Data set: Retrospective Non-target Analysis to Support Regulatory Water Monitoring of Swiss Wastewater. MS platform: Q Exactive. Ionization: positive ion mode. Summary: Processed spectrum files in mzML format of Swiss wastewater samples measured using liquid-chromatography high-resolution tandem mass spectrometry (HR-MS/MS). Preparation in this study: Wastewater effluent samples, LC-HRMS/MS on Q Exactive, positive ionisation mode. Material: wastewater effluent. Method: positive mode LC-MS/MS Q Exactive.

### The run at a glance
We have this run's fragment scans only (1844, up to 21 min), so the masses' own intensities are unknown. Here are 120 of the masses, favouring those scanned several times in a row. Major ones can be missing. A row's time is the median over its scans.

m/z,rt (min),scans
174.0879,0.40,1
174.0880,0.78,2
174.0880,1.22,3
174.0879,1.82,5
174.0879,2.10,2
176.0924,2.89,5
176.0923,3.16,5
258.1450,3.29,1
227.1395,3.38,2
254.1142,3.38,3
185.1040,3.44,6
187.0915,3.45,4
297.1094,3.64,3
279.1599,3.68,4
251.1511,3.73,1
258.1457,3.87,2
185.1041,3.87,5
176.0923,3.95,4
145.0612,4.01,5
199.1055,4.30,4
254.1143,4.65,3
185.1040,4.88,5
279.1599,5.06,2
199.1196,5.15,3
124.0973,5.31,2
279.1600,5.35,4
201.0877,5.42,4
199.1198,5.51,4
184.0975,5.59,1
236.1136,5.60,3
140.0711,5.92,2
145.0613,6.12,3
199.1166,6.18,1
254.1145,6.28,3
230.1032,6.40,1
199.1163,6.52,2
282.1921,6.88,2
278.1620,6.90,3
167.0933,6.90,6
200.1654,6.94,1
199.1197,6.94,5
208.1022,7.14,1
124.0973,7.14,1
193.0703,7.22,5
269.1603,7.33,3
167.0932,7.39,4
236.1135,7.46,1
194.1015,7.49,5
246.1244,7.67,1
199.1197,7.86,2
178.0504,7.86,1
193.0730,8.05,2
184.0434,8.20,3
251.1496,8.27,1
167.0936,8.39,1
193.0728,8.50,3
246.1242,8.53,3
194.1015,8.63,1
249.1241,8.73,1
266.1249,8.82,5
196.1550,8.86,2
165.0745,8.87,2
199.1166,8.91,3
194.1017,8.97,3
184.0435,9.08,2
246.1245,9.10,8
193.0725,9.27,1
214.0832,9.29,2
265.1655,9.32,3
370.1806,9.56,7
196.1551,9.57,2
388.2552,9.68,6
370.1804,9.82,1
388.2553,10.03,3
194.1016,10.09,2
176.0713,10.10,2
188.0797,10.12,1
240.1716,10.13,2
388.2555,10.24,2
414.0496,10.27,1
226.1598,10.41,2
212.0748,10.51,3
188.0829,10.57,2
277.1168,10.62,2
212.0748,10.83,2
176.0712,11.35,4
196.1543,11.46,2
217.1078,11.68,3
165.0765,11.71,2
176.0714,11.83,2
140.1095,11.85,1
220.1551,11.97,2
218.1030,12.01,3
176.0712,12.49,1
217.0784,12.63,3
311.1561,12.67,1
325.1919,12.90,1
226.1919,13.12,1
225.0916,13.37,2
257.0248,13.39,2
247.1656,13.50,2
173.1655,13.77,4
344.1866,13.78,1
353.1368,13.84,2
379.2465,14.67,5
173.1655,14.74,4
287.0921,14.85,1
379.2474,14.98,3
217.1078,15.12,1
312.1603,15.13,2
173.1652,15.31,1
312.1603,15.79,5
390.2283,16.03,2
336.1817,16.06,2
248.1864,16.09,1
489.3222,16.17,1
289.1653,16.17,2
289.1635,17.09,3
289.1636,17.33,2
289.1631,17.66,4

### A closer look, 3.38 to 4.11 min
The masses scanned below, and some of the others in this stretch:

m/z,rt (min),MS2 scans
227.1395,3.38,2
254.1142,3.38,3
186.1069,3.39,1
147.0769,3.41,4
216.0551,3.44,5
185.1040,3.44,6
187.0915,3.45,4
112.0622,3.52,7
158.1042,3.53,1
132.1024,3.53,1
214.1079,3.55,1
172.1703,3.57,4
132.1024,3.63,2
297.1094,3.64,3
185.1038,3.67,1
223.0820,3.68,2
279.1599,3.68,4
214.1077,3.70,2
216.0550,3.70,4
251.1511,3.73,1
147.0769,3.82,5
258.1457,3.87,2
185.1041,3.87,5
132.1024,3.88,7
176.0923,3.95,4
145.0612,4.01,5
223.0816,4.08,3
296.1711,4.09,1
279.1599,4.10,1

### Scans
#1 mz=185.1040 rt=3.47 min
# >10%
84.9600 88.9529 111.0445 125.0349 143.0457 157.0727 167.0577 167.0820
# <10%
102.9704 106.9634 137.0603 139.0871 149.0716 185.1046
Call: Tentative composition C7H13N4O2+. This scan alone may not settle the call. Some main peaks are unassigned, so the spectrum may be mixed.

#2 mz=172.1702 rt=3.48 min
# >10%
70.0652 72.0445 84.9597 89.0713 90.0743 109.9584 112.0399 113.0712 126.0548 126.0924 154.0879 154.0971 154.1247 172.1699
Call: Tentative composition C10H22NO+. This scan alone may not settle the call.

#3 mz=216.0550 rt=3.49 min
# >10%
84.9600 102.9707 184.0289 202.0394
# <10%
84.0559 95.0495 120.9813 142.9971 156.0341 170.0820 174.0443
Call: Reads as calcium adduct ion (CaC7H14NO4+). Estimated probability 0.68.

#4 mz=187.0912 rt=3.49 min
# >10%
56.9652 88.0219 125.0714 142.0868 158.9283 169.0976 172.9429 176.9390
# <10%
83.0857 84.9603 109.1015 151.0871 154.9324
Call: Small ions: 125.0714 C6H9N2O+, 109.1015 C8H13+.

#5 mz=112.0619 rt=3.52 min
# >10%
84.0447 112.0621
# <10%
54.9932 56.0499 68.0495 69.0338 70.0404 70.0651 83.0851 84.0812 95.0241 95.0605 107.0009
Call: The ion is C3H6N5+.

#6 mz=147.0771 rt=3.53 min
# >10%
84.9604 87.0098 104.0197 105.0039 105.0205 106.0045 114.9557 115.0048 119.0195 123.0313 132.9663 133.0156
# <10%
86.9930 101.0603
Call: Tentative composition C5H11N2O3+. This scan alone may not settle the call. Some main peaks are unassigned, so the spectrum may be mixed.

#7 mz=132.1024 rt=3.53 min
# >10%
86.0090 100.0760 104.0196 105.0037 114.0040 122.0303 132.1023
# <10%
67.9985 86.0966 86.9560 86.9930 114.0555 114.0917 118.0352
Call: Ion C6H14NO2+, likely [M+H]+ of C6H13NO2; structure open. Some main peaks are unassigned, so the spectrum may be mixed.

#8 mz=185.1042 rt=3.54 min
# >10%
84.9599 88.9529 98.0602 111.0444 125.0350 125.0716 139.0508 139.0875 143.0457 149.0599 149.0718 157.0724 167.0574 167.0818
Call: Tentative composition C7H13N4O2+. This scan alone may not settle the call.

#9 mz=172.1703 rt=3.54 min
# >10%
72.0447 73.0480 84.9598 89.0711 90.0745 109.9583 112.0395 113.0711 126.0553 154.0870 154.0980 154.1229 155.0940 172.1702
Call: Tentative composition C10H22NO+. This scan alone may not settle the call.

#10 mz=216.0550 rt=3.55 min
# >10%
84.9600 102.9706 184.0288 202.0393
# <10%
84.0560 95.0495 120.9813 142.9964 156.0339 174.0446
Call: Reads as calcium adduct ion (CaC7H14NO4+). Estimated probability 0.68.

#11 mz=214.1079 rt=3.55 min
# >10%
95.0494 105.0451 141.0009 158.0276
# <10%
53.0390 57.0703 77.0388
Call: Tentative composition C10H16NO4+. This spectrum alone may not be enough to confirm it. Some main peaks are unassigned, so the spectrum may be mixed.

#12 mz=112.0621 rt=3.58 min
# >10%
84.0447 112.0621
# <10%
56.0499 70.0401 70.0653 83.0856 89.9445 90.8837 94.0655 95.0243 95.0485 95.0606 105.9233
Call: The ion is C3H6N5+.

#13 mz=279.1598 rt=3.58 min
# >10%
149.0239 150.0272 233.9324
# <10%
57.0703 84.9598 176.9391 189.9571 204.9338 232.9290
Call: Tentatively Dibutyl phthalate, CCCCOC(=O)c1ccccc1C(=O)OCCCC or a related isomer (C16H22O4, [M+H]+). Some main peaks are unassigned, so the spectrum may be mixed.

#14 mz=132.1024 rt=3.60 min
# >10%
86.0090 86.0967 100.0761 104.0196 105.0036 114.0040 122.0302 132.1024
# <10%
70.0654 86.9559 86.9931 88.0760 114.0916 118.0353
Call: Ion C6H14NO2+, likely [M+H]+ of C6H13NO2; structure open. Some main peaks are unassigned, so the spectrum may be mixed.

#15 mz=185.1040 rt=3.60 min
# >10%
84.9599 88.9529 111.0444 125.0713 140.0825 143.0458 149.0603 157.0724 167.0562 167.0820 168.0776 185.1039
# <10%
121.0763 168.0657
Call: Tentative composition C7H13N4O2+. This scan alone may not settle the call.

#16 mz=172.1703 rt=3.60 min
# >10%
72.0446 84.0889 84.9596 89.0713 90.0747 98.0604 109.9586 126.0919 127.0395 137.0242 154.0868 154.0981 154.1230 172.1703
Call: Tentative composition C10H22NO+. This scan alone may not settle the call.

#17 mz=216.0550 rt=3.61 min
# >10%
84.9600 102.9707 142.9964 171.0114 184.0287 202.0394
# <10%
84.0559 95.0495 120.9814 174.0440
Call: Reads as calcium adduct ion (CaC7H14NO4+). Estimated probability 0.68.

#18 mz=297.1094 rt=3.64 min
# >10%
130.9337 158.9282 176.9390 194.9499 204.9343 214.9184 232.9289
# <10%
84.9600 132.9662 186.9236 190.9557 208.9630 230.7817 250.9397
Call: Likely inorganic or metal-containing ion. Estimated probability 0.80.

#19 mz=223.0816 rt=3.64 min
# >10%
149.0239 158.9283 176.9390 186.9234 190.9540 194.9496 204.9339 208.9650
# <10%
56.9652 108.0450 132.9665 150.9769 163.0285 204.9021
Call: Likely inorganic or metal-containing ion. Estimated probability 0.80.

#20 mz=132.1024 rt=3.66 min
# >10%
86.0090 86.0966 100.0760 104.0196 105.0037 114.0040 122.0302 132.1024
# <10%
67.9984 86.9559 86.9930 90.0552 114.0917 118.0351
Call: Ion C6H14NO2+, likely [M+H]+ of C6H13NO2; structure open. Some main peaks are unassigned, so the spectrum may be mixed.

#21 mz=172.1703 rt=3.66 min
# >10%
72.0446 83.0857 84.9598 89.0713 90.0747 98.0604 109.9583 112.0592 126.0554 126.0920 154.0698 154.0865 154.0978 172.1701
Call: Tentative composition C10H22NO+. This scan alone may not settle the call.

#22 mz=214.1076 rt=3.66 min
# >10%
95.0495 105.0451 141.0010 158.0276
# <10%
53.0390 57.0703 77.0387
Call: Small ions: 105.0451 C6H5N2+, 95.0495 C6H7O+, 77.0387 C6H5+, 57.0703 C4H9+, 53.0390 C4H5+.

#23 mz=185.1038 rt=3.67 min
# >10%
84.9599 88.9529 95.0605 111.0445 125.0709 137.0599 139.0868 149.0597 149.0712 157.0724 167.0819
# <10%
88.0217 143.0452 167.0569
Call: Tentative composition C7H13N4O2+. This scan alone may not settle the call.

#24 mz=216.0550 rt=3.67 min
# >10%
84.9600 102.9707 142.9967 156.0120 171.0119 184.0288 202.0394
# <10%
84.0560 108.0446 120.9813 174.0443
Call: Reads as calcium adduct ion (CaC7H14NO4+). Estimated probability 0.68.

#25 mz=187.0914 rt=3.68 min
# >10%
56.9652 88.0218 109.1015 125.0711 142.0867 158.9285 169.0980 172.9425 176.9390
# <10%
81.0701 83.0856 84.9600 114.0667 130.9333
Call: Small ions: 125.0711 C6H9N2O+, 109.1015 C8H13+, 83.0856 C6H11+, 81.0701 C6H9+.

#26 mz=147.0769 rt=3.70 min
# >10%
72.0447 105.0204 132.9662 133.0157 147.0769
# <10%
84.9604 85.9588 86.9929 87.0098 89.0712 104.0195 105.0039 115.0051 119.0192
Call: Ion C5H11N2O3+, likely [M+H]+ of C5H10N2O3; structure open.

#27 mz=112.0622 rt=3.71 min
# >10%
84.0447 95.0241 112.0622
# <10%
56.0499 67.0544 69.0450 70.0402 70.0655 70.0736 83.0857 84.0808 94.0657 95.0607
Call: The ion is C3H6N5+.

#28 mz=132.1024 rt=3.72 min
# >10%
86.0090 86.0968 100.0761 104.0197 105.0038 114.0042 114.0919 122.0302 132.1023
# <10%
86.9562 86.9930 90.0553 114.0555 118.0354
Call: Ion C6H14NO2+, likely [M+H]+ of C6H13NO2; structure open. Some main peaks are unassigned, so the spectrum may be mixed.

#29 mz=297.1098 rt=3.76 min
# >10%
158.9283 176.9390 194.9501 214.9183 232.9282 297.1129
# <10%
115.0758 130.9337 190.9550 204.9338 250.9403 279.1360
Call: Likely inorganic or metal-containing ion. Estimated probability 0.80.

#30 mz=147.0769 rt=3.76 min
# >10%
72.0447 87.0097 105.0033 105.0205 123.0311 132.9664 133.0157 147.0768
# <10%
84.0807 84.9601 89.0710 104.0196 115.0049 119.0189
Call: The ion is C5H11N2O3+. This scan alone may not settle the call.

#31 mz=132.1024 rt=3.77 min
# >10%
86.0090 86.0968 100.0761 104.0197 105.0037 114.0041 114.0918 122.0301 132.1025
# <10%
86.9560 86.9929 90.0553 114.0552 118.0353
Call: Ion C6H14NO2+, likely [M+H]+ of C6H13NO2; structure open.

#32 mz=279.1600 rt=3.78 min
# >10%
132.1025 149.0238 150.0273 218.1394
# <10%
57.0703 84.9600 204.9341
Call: The ion is C16H23O4+. Some main peaks are unassigned, so the spectrum may be mixed.

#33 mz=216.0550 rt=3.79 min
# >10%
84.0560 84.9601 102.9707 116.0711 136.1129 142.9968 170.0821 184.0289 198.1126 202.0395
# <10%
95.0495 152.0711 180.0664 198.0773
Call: Reads as calcium adduct ion (CaC7H14NO4+). Estimated probability 0.59.

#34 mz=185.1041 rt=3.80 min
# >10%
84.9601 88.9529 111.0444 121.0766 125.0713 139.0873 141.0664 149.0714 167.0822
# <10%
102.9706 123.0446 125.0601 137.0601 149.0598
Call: Tentative composition C7H13N4O2+.

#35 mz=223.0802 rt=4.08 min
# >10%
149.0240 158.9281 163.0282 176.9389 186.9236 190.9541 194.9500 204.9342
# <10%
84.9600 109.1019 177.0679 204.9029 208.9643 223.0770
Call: Likely inorganic or metal-containing ion. Estimated probability 0.80.

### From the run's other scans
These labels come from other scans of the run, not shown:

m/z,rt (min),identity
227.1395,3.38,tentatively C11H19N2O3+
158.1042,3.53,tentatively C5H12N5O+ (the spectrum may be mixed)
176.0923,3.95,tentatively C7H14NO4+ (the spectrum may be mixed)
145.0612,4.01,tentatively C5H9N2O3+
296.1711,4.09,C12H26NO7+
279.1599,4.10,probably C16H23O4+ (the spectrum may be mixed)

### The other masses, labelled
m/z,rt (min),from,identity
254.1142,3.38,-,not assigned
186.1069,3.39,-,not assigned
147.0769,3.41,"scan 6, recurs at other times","tentatively C5H11N2O3+ (the spectrum may be mixed) (perhaps background, or a peak's tail)"
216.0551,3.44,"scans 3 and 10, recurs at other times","probably a calcium adduct ion (perhaps background, or a peak's tail)"
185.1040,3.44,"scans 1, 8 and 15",tentatively C7H13N4O2+ (the spectrum may be mixed)
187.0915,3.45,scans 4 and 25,not assigned
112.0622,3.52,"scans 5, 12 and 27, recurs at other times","probably C3H6N5+ (perhaps background, or a peak's tail)"
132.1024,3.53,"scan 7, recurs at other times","probably C6H13NO2 [M+H]+ (the spectrum may be mixed) (perhaps background, or a peak's tail)"
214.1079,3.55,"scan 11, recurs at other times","tentatively C10H16NO4+ (the spectrum may be mixed) (perhaps background, or a peak's tail)"
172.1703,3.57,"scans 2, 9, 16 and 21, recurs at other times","tentatively C10H22NO+ (perhaps background, or a peak's tail)"
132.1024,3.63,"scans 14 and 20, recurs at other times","probably C6H13NO2 [M+H]+ (the spectrum may be mixed) (perhaps background, or a peak's tail)"
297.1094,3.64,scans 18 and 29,probably an inorganic or metal-containing ion
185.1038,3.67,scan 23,tentatively C7H13N4O2+
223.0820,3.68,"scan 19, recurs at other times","probably an inorganic or metal-containing ion (perhaps background, or a peak's tail)"
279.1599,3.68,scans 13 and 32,"tentatively Dibutyl phthalate or an isomer, C16H22O4 [M+H]+ (the spectrum may be mixed), usually a lab contaminant"
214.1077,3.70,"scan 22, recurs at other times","not assigned (perhaps background, or a peak's tail)"
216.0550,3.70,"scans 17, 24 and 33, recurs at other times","probably a calcium adduct ion (perhaps background, or a peak's tail)"
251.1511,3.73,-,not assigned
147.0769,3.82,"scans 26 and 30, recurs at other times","probably C5H10N2O3 [M+H]+ (perhaps background, or a peak's tail)"
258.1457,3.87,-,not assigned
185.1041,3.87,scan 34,tentatively C7H13N4O2+
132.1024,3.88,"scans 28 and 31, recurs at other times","probably C6H13NO2 [M+H]+ (the spectrum may be mixed) (perhaps background, or a peak's tail)"
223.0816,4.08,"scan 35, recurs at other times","probably an inorganic or metal-containing ion (perhaps background, or a peak's tail)"